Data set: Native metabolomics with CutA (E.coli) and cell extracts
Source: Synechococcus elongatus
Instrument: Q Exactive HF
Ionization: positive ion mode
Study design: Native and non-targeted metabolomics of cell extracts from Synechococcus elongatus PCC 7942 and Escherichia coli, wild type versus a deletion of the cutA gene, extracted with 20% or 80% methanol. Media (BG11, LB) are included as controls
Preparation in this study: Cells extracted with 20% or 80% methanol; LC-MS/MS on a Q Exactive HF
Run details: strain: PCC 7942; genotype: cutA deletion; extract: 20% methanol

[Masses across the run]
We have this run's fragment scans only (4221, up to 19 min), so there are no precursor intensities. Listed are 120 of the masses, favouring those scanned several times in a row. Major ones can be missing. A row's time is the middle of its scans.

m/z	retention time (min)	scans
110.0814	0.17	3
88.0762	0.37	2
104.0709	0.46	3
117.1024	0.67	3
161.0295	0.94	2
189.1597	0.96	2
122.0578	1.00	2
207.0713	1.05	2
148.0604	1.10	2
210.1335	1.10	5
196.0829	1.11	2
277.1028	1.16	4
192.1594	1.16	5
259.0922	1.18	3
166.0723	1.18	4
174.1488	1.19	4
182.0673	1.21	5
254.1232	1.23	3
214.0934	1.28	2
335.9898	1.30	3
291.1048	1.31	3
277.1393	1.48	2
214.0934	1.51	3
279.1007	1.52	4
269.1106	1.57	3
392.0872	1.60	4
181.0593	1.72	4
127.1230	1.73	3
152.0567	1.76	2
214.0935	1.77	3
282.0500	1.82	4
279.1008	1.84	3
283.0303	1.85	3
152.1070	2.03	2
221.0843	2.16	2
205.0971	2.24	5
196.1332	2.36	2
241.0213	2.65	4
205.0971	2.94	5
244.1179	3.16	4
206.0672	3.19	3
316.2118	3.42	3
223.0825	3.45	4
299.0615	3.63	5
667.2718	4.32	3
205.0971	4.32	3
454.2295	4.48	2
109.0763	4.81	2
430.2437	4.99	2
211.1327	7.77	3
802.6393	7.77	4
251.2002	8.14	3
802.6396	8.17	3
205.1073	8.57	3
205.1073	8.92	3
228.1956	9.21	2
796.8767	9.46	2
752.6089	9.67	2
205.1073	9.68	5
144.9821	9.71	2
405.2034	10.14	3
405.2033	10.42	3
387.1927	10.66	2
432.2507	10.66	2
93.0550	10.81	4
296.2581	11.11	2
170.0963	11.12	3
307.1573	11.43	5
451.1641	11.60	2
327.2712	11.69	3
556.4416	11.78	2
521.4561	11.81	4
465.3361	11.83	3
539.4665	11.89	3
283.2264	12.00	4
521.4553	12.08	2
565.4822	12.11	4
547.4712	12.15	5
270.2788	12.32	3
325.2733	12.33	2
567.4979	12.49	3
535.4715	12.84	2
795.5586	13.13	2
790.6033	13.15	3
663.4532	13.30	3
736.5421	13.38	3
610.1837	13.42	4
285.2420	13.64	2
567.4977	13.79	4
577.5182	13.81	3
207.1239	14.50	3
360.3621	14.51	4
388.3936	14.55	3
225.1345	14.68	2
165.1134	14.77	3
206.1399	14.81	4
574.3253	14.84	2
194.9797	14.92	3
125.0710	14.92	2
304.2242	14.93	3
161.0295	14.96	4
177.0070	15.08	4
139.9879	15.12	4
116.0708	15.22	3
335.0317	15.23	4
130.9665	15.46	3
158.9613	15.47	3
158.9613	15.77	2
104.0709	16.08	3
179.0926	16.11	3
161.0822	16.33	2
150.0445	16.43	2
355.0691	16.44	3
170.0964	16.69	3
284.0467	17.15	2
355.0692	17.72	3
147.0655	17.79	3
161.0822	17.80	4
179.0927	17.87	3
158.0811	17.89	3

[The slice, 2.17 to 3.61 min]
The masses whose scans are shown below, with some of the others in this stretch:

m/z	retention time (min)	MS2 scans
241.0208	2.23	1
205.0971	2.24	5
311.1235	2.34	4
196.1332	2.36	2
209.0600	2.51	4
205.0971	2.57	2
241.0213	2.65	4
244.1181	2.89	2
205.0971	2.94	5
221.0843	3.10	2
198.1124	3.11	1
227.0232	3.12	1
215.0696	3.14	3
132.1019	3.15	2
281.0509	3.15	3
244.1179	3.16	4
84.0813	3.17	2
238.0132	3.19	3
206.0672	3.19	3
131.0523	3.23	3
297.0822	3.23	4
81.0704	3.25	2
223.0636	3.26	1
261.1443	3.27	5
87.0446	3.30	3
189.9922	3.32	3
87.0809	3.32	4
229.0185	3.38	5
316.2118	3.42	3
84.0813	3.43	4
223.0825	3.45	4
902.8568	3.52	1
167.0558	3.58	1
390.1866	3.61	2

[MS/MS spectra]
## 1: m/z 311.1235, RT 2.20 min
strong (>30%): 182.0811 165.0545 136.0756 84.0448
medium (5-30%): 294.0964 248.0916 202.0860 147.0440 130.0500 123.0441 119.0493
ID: [M+H]+ of Glutamyltyrosine (C14H18N2O6); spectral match. NC(CCC(=O)NC(Cc1ccc(O)cc1)C(=O)O)C(=O)O. Class: Organic acids and derivatives > Carboxylic acids and derivatives.
Peak assignments: 248.0916 C13H14NO4+ (CH5NO2 lost); 202.0860 C12H12NO2+ (C2H7NO4 lost); 182.0811 C9H12NO3+ (C5H7NO3 lost); 165.0545 C9H9O3+ (C5H10N2O3 lost); 147.0440 C9H7O2+ (C5H12N2O4 lost); 136.0756 C8H10NO+ tyrosine immonium; 130.0500 C5H8NO3+ (C9H11NO3 lost); 123.0441 C7H7O2+ (C7H12N2O4 lost); 119.0493 C8H7O+ (C6H12N2O5 lost); 84.0448 C4H6NO+

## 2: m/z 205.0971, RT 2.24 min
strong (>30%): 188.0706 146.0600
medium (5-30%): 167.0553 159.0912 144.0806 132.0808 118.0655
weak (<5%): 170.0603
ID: Level 2: Tryptophan | C11H12N2O2 | [M+H]+ | NC(Cc1c[nH]c2ccccc12)C(=O)O Ambiguous: O=C(O)CNCc1c[nH]c2ccccc12 fits too. Belongs to Organoheterocyclic compounds > Indoles and derivatives.
Peak assignments: 188.0706 C11H10NO2+ (NH3 lost); 170.0603 C11H8NO+ (H2O + NH3 lost); 159.0912 C10H11N2+ (CH2O2 lost); 146.0600 C9H8NO+ (C2H5NO lost); 144.0806 C10H10N+ (CH3NO2 lost); 132.0808 C9H10N+ (C2H3NO2 lost); 118.0655 C8H8N+ (C3H5NO2 lost)

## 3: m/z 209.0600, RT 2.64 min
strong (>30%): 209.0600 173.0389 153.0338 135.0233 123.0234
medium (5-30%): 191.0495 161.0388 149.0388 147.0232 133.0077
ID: Precursor ion composition C14H9O2+; no structure assigned.

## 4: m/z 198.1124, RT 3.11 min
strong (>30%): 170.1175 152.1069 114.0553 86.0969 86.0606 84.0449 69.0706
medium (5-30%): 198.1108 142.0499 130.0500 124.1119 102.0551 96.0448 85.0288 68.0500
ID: Ion formula C10H16NO3+; adduct and structure open. Confidence 1.00.
Peak assignments: 198.1108 C10H16NO3+ (precursor); 170.1175 C9H16NO2+ (CO lost); 152.1069 C9H14NO+ (CH2O2 lost); 142.0499 C6H8NO3+ (C4H8 lost); 130.0500 C5H8NO3+ (C5H8 lost); 124.1119 C8H14N+ (C2H2O3 lost); 114.0553 C5H8NO2+ (C5H8O lost); 102.0551 C4H8NO2+ (C6H8O lost); 96.0448 C5H6NO+ (C5H10O2 lost); 86.0969 C5H12N+ (C5H4O3 lost); 86.0606 C4H8NO+ (C6H8O2 lost); 85.0288 C4H5O2+ (C6H11NO lost); 84.0449 C4H6NO+ (C6H10O2 lost); 69.0706 C5H9+ (C5H7NO3 lost); 68.0500 C4H6N+ (C6H10O3 lost)

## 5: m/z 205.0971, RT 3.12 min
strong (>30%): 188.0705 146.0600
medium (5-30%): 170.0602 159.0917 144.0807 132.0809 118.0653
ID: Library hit: Tryptophan; C11H12N2O2; [M+H]+; NC(Cc1c[nH]c2ccccc12)C(=O)O. Ambiguous: O=C(O)CNCc1c[nH]c2ccccc12 fits too.
Peak assignments: 188.0705 C11H10NO2+ (NH3 lost); 170.0602 C11H8NO+ (H2O + NH3 lost); 159.0917 C10H11N2+ (CH2O2 lost); 146.0600 C9H8NO+ (C2H5NO lost); 144.0807 C10H10N+ (CH3NO2 lost); 132.0809 C9H10N+ (C2H3NO2 lost); 118.0653 C8H8N+ (C3H5NO2 lost)

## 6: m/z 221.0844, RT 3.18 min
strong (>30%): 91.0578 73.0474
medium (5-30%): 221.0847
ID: Reads as metal adduct ion. Confidence 0.97.

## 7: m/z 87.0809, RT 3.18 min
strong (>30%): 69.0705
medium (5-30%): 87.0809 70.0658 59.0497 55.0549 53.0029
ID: Losses from the precursor: H2O to 69.0705, C2H4 to 59.0497. Fragments with one fitting formula: 69.0705 C5H9+, 59.0497 C3H7O+.

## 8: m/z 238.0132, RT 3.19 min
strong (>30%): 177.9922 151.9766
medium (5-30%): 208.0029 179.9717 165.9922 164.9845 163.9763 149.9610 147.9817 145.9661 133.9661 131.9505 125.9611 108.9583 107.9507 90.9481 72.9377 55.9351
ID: Reads as inorganic or metal-containing ion. Confidence 0.80.

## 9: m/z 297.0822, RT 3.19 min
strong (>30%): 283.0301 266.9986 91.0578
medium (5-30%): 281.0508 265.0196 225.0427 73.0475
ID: Probably not a sample metabolite as such: iron adduct ion, FeC10H25O4S+. Confidence 0.68.

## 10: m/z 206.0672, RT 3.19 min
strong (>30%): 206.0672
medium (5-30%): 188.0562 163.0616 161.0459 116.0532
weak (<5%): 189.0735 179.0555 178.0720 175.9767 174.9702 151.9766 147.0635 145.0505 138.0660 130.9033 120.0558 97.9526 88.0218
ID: C8H8N5O2+; most likely C8H7N5O2 as [M+H]+. No structure assigned. Confidence 0.96. Class: Pteridines and derivatives.
Candidates for C8H7N5O2 [M+H]+, with the chance of each: 6-acetyl-2-amino-3H-pteridin-4-one, CC(=O)c1cnc2nc(N)[nH]c(=O)c2n1 0.15; 7-acetyl-2-amino-3H-pteridin-4-one, CC(=O)c1cnc2c(=O)[nH]c(N)nc2n1 0.11; fpreQ1, NC1=NC(=O)C2=C(CNC=O)C=NC2=N1 0.11; other 0.63
Peak assignments: 206.0672 C8H8N5O2+ (precursor); 188.0562 C8H6N5O+ (H2O lost); 178.0720 C7H8N5O+ (CO lost); 163.0616 C7H7N4O+ (HNCO lost); 161.0459 C7H5N4O+ (CH3NO lost); 145.0505 C7H5N4+ (CH3NO2 lost); 138.0660 C6H8N3O+ (C2N2O lost); 120.0558 C6H6N3+ (C2H2N2O2 lost)

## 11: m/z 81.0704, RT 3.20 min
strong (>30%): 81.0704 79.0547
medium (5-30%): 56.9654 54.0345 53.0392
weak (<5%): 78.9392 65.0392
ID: Losses from the precursor: C2H4 to 53.0392. Fragments with one fitting formula: 79.0547 C6H7+, 65.0392 C5H5+.

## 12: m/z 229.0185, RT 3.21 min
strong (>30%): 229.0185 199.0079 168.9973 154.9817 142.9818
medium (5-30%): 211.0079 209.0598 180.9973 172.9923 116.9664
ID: Losses from the precursor: H2O to 211.0079, CH2O to 199.0079, C2H4O2 to 168.9973.

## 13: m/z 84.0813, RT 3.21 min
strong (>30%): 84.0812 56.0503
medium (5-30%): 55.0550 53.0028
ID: Best ion formula, uncertain: C5H10N+. Confidence 0.88.
Candidates for C5H9N [M+H]+, with the chance of each: 2-methyl-1-azabicyclo[1.1.1]pentane, CC1C2CN1C2 0.10; 1,2,3,6-Tetrahydropyridine, C1=CCNCC1 0.07; 2-Methylbutyronitrile, CCC(C)C#N 0.05; other 0.78
Peak assignments: 84.0812 C5H10N+ (precursor); 56.0503 C3H6N+ (C2H4 lost); 55.0550 C4H7+ (CH3N lost)

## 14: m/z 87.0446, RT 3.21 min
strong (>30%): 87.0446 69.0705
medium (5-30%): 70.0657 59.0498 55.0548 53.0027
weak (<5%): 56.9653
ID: Losses from the precursor: CO to 59.0498. Fragments with one fitting formula: 55.0548 C4H7+.

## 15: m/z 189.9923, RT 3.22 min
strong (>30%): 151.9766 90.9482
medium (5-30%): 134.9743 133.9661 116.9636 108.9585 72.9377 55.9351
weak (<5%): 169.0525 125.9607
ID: Reads as inorganic or metal-containing ion. Confidence 0.80.

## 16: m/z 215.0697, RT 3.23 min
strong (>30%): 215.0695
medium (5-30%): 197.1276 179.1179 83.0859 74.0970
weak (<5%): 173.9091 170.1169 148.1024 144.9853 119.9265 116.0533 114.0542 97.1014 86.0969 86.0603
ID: Fragments with one fitting formula: 86.0969 C5H12N+, 86.0603 C4H8NO+, 74.0970 C4H12N+. Often a marker: 86.0969 (leucine or isoleucine immonium); isomers are possible.

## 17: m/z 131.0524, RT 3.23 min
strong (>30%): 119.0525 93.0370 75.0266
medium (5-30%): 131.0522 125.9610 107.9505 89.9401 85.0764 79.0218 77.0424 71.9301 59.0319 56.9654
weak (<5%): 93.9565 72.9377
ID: Best ion formula, uncertain: C6H11OS+. Confidence 0.87.
Peak assignments: 131.0522 C6H11OS+ (precursor); 93.0370 C3H9OS+ (C3H2 lost); 79.0218 C2H7OS+ (C4H4 lost); 77.0424 C3H9S+ (C3H2O lost); 75.0266 C3H7S+ (C3H4O lost)

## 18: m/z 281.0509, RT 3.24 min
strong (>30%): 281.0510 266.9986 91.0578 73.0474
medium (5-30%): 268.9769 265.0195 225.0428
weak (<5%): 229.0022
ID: Reads as siloxane background ion. Confidence 0.95.

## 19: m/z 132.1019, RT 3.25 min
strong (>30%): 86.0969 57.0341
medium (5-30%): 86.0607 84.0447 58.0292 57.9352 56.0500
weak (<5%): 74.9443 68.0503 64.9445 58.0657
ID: [M+H]+ of C6H13NO2; probably Leucine, CC(C)CC(N)C(=O)O or a near isomer. Confidence 0.76. Class: Carboxylic acids and derivatives.
Candidates for C6H13NO2 [M+H]+, with the chance of each: Leucine, CC(C)CC(N)C(=O)O 0.40; other 0.60
Peak assignments: 86.0969 C5H12N+ (CH2O2 lost); 86.0607 C4H8NO+ (C2H6O lost); 84.0447 C4H6NO+; 68.0503 C4H6N+; 58.0657 C3H8N+ (C3H6O2 lost); 58.0292 C2H4NO+ (C4H10O lost); 57.0341 C3H5O+ (C3H9NO lost); 56.0500 C3H6N+ (C3H8O2 lost)

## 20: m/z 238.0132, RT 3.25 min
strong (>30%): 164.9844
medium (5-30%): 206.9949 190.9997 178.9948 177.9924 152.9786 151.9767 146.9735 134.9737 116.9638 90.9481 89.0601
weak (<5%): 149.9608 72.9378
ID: Reads as inorganic or metal-containing ion. Confidence 0.80.

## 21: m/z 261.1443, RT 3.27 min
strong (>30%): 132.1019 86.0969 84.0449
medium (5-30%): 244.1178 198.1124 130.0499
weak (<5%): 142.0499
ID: Tentatively 2-[[(4S)-4-amino-4-carboxybutanoyl]amino]hexanoic acid, CCCCC(NC(=O)CCC(N)C(=O)O)C(=O)O or a related isomer (C11H20N2O5, [M+H]+). Confidence 0.51. Class: Carboxylic acids and derivatives.
Peak assignments: 244.1178 C11H18NO5+ (NH3 lost); 198.1124 C10H16NO3+ (CH5NO2 lost); 142.0499 C6H8NO3+ (C5H13NO2 lost); 132.1019 C6H14NO2+ (C5H7NO3 lost); 130.0499 C5H8NO3+ (C6H13NO2 lost); 86.0969 C5H12N+ (C6H9NO5 lost); 84.0449 C4H6NO+ (C7H15NO4 lost)

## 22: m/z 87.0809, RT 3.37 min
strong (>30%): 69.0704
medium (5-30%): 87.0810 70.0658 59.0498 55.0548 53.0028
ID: Losses from the precursor: H2O to 69.0704, C2H4 to 59.0498. Fragments with one fitting formula: 69.0704 C5H9+, 55.0548 C4H7+.

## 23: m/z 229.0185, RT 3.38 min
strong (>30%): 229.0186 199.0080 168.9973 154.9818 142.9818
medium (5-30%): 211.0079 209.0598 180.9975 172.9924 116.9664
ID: Losses from the precursor: H2O to 211.0079, CH2O to 199.0080, C2H4O2 to 168.9973.

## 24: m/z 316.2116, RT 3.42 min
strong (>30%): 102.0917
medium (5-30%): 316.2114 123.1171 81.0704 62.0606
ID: C16H30NO5+; most likely C16H29NO5 as [M+H]+. No structure assigned. Confidence 0.91. Class: Fatty Acyls.
Candidates for C16H29NO5 [M+H]+, with the chance of each: COC(=O)CCC(=O)OCCN1C(C)(C)CC(O)CC1(C)C 0.06; CC1(C)CC(OC(=O)CCCC(=O)O)CC(C)(C)N1CCO (in silico) 0.03; COC(=O)CCC(=O)OC1CC(C)(C)N(CCO)C(C)(C)C1 (in silico) 0.03; other 0.88
Peak assignments: 316.2114 C16H30NO5+ (precursor); 123.1171 C9H15+ (C7H15NO5 lost); 102.0917 C5H12NO+; 81.0704 C6H9+; 62.0606 C2H8NO+

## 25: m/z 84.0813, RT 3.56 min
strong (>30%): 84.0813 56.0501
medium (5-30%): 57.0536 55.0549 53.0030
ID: Best ion formula, uncertain: C5H10N+. Confidence 0.88.
Candidates for C5H9N [M+H]+, with the chance of each: 2-methyl-1-azabicyclo[1.1.1]pentane, CC1C2CN1C2 0.10; 1,2,3,6-Tetrahydropyridine, C1=CCNCC1 0.07; 2-Methylbutyronitrile, CCC(C)C#N 0.05; other 0.78
Peak assignments: 84.0813 C5H10N+ (precursor); 56.0501 C3H6N+ (C2H4 lost); 55.0549 C4H7+ (CH3N lost)

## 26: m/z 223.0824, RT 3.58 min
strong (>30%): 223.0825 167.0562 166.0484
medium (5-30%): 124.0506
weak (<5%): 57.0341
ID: C9H11N4O3+; most likely C9H10N4O3 as [M+H]+. No structure assigned. Confidence 1.00. Class: Pteridines and derivatives.
Candidates for C9H10N4O3 [M+H]+, with the chance of each: CCC(=O)C1=NC2C(O)=NC(O)=NC2=NC1 (in silico) 0.14; other 0.86
Peak assignments: 223.0825 C9H11N4O3+ (precursor); 167.0562 C6H7N4O2+ (C3H4O lost); 166.0484 C6H6N4O2+•; 124.0506 C5H6N3O+ (C4H5NO2 lost); 57.0341 C3H5O+ (C6H6N4O2 lost)

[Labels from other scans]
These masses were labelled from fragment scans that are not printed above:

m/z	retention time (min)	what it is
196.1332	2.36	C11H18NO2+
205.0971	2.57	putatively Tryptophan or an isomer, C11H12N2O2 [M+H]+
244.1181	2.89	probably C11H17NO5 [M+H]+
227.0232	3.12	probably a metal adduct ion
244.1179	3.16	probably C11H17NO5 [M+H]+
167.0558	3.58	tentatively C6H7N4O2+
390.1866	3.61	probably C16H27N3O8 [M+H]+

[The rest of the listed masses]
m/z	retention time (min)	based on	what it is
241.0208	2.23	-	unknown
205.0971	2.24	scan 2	putatively Tryptophan or an isomer, C11H12N2O2 [M+H]+
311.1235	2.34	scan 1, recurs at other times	putatively Glutamyltyrosine, C14H18N2O6 [M+H]+ (perhaps background, or a peak's tail)
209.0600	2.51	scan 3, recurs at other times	C14H9O2+ (perhaps background, or a peak's tail)
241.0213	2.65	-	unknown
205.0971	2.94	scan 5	putatively Tryptophan or an isomer, C11H12N2O2 [M+H]+
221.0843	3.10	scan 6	probably a metal adduct ion
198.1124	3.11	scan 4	C10H16NO3+
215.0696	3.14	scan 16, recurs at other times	unknown (perhaps background, or a peak's tail)
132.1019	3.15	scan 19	likely Leucine or an isomer, C6H13NO2 [M+H]+
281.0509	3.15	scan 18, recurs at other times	probably a siloxane background ion (perhaps background, or a peak's tail)
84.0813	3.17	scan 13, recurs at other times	tentatively C5H10N+ (perhaps background, or a peak's tail)
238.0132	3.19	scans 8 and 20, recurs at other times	probably an inorganic or metal-containing ion (perhaps background, or a peak's tail)
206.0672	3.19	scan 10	probably C8H7N5O2 [M+H]+
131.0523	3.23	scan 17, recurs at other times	tentatively C6H11OS+ (perhaps background, or a peak's tail)
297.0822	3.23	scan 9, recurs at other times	probably an iron adduct ion (perhaps background, or a peak's tail)
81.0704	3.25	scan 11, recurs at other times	unknown (perhaps background, or a peak's tail)
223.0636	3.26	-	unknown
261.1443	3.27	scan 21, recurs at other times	tentatively 2-[[(4S)-4-amino-4-carboxybutanoyl]amino]hexanoic acid or an isomer, C11H20N2O5 [M+H]+ (perhaps background, or a peak's tail)
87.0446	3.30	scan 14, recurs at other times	unknown (perhaps background, or a peak's tail)
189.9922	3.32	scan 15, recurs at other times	probably an inorganic or metal-containing ion (perhaps background, or a peak's tail)
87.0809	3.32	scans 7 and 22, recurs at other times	unknown (perhaps background, or a peak's tail)
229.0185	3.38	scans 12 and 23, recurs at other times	unknown (perhaps background, or a peak's tail)
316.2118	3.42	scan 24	probably C16H29NO5 [M+H]+
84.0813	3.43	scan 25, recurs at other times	tentatively C5H10N+ (perhaps background, or a peak's tail)
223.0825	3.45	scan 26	probably C9H10N4O3 [M+H]+
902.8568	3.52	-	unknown